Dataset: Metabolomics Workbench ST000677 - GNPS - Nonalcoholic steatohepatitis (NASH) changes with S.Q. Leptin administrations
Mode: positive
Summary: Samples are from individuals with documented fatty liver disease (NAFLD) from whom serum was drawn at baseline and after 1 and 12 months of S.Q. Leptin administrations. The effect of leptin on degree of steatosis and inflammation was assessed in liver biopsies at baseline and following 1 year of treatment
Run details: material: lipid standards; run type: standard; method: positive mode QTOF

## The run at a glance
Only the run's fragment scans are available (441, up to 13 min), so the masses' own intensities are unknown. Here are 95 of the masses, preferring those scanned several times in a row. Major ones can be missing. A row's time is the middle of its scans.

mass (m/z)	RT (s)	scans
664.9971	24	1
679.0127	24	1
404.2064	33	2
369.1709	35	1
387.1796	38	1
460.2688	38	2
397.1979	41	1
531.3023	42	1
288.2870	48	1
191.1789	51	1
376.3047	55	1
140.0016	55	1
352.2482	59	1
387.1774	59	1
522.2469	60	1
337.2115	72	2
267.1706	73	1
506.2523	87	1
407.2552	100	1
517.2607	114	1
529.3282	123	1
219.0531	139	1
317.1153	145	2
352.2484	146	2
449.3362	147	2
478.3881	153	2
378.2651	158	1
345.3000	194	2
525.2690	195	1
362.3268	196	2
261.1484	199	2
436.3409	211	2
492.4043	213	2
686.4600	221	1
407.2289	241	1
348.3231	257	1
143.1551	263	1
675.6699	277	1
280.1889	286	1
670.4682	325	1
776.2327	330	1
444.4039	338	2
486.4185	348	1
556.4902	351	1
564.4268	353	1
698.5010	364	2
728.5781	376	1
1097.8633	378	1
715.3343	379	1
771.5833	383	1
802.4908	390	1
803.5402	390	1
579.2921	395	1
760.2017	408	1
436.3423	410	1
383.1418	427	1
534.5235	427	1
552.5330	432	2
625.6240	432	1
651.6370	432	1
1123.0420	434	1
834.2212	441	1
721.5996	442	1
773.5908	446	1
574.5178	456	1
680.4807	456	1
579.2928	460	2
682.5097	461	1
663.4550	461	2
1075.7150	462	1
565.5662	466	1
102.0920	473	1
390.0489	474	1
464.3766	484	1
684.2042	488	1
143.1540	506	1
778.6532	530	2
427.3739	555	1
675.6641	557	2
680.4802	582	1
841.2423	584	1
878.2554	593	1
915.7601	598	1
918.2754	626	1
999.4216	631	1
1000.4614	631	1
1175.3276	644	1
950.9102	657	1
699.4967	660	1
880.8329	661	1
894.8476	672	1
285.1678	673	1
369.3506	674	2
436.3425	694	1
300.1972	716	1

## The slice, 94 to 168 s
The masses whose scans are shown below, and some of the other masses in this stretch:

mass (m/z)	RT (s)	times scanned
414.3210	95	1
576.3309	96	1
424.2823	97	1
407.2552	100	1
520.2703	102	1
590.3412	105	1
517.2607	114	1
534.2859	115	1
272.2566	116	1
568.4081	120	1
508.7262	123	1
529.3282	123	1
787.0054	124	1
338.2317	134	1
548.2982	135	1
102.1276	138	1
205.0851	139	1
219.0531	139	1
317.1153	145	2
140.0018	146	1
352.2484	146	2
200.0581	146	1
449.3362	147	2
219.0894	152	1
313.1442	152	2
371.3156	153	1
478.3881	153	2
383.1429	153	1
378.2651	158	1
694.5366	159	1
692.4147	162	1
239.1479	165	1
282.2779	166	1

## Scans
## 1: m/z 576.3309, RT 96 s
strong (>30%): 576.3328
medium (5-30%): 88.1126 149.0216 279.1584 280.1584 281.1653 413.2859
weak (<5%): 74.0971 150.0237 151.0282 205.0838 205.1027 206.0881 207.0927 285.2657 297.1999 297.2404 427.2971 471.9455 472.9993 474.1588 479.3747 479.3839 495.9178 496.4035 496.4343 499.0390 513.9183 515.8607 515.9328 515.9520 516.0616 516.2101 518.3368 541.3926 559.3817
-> Fragments with one fitting formula: 88.1126 C5H14N+, 74.0971 C4H12N+. No confident formula. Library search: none.

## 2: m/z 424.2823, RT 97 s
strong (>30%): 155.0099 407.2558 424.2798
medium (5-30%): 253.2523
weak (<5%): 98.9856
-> Losses from the precursor: NH3 to 407.2558. Formula candidates: C20H43NO6P+ 0.63; C25H39NNaO3+ 0.23. Assuming C20H43NO6P+: assigned ions: 407.2558 C20H40O6P+, 253.2523 C17H33O+, 155.0099 C3H8O5P+. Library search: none.

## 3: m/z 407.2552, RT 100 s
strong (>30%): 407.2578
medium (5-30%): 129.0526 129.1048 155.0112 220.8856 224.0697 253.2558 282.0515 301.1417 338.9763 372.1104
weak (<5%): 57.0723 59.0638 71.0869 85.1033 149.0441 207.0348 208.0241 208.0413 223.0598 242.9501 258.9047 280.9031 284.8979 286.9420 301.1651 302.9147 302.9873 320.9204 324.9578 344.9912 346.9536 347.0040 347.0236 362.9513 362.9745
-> Ion formula probably C20H40O6P+. This scan alone may not settle the call.

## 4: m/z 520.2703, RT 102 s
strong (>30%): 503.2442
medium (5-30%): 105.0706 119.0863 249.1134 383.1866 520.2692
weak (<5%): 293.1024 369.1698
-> Ion formula probably C31H38NO6+. (p = 0.58).
Assigned peaks: 520.2692 precursor | 503.2442 C31H35O6+ | 383.1866 C23H27O5+ | 249.1134 C14H17O4+ | 119.0863 C9H11+ | 105.0706 C8H9+

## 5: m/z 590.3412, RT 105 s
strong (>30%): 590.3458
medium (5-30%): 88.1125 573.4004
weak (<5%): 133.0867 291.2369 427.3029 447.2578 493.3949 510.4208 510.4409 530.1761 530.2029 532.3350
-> Ion formula probably C27H54NNaO9P+. Another ion of the same compound would help confirm this. (p = 0.53).
Assigned peaks: 590.3458 precursor | 133.0867 C6H13O3+ | 88.1125 C5H14N+

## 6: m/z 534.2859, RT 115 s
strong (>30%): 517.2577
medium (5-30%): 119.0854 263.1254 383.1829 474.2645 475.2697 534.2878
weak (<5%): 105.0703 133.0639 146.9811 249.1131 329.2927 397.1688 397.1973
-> Losses from the precursor: NH3 to 517.2577. Fragments with one fitting formula: 119.0854 C9H11+. Formula candidates: C27H45NNaO6S+ 0.18. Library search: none.

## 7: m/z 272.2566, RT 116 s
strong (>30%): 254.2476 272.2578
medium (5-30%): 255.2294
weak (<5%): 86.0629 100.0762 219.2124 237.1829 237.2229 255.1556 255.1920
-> Ion formula probably C16H34NO2+. (p = 0.80).
Assigned peaks: 272.2578 precursor | 255.2294 C16H31O2+ | 254.2476 C16H32NO+ | 237.2229 C16H29O+ | 219.2124 C16H27+

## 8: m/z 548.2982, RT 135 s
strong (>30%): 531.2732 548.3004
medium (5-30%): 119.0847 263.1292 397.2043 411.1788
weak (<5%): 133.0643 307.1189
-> C33H42NO6+; most likely C33H38O6 as [M+NH4]+. No structure assigned. (p = 0.90).
Assigned peaks: 548.3004 precursor | 531.2732 C33H39O6+ | 411.1788 C24H27O6+ | 263.1292 C15H19O4+ | 119.0847 C9H11+

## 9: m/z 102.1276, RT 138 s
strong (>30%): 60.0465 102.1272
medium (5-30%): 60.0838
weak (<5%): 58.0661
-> Ion formula probably C6H16N+.

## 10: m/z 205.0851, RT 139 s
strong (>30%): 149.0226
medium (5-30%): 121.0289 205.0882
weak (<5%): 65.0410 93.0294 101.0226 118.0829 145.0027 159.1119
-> [M+H-H2O]+ of C12H14O4; probably Monobutyl phthalate, CCCCOC(=O)c1ccccc1C(=O)O or a near isomer. (p = 0.86). Class: Benzene and substituted derivatives.
Assigned peaks: 149.0226 C8H5O3+ | 121.0289 C7H5O2+
Possible structures for C12H14O4 [M+H-H2O]+ (probability): Monobutyl phthalate, CCCCOC(=O)c1ccccc1C(=O)O: 0.41 | not listed: 0.59

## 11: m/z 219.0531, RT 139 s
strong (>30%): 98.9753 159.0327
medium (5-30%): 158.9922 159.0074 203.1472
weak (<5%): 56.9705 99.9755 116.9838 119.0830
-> Losses from the precursor: C2H4O2 to 159.0327. Formula candidates: C8H12ClN2O3+ 0.14. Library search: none.

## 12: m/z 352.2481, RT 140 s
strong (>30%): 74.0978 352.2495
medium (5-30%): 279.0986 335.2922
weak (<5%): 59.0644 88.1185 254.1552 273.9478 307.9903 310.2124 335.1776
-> The ion is C20H34NO4+. This scan alone may not settle the call. (p = 0.95).
Assigned peaks: 352.2495 precursor | 74.0978 C4H12N+

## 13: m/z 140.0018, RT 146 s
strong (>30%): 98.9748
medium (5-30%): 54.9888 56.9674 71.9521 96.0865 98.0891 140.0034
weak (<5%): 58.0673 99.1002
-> Reads as inorganic or metal-containing ion. (p = 0.80)

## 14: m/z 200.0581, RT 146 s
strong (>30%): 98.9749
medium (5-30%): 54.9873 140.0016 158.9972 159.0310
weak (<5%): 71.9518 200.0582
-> Probably not a sample metabolite as such: calcium adduct ion, CaC7H14NO3+. (p = 0.58)

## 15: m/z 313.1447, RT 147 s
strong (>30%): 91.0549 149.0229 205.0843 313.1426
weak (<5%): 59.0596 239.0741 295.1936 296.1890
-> [M+H]+ of C19H20O4; probably Benzyl butyl phthalate, CCCCOC(=O)c1ccccc1C(=O)OCc1ccccc1 or a near isomer. (p = 0.81). Class: Benzene and substituted derivatives.
Assigned peaks: 313.1426 precursor | 205.0843 C12H13O3+ | 149.0229 C8H5O3+ | 91.0549 C7H7+
Possible structures for C19H20O4 [M+H]+ (probability): Benzyl butyl phthalate, CCCCOC(=O)c1ccccc1C(=O)OCc1ccccc1: 0.45 | not listed: 0.55

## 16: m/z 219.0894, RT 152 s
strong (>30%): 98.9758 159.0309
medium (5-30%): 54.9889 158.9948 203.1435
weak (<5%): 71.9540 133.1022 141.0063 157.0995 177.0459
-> Reads as metal adduct ion. (p = 0.71)

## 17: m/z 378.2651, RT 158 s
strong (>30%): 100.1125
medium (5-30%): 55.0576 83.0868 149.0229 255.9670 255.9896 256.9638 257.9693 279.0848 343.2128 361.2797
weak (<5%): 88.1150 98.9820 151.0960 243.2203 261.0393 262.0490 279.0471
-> Fragments with one fitting formula: 100.1125 C6H14N+, 83.0868 C6H11+. Formula candidates: C22H36NO4+ 0.21. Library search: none.

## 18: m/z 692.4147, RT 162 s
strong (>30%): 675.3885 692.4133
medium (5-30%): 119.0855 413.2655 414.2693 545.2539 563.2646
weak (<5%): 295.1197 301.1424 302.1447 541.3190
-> Ion formula probably C40H60NaO8+. The selected precursor is its M+1 isotope peak. (p = 0.67)

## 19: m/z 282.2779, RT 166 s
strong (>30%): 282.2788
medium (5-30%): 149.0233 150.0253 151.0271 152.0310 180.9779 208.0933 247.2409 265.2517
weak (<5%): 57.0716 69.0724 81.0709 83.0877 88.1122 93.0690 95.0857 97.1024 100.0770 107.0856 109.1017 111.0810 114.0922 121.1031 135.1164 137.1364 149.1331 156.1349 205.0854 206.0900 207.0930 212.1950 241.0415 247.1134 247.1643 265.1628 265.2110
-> The ion is C18H36NO+. This scan alone may not settle the call.

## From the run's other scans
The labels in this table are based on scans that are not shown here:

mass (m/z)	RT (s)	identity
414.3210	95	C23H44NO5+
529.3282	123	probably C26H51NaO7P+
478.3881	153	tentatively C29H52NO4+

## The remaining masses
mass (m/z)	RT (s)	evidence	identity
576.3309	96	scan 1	unlabelled
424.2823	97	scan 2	unlabelled
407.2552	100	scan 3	tentatively C20H40O6P+
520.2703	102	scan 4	tentatively C31H38NO6+
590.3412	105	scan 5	tentatively C27H54NNaO9P+
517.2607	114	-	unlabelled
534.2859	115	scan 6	unlabelled
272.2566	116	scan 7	tentatively C16H34NO2+
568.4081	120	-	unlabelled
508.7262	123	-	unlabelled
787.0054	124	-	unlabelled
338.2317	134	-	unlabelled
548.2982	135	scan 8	probably C33H38O6 [M+NH4]+
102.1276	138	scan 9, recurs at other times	tentatively C6H16N+ (perhaps background, or a peak's tail)
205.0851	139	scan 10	likely Monobutyl phthalate or an isomer, C12H14O4 [M+H-H2O]+, usually a lab contaminant
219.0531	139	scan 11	unlabelled
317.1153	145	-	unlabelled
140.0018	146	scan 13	probably an inorganic or metal-containing ion
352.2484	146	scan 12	probably C20H34NO4+
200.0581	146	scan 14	probably a calcium adduct ion
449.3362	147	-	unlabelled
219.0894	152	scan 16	probably a metal adduct ion
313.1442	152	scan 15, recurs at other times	likely Benzyl butyl phthalate or an isomer, C19H20O4 [M+H]+, usually a lab contaminant (perhaps background, or a peak's tail)
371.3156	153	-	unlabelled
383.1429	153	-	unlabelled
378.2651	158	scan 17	unlabelled
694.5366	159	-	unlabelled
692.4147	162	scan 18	perhaps an isotope peak of C40H60NaO8+
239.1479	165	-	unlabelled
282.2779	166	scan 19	probably C18H36NO+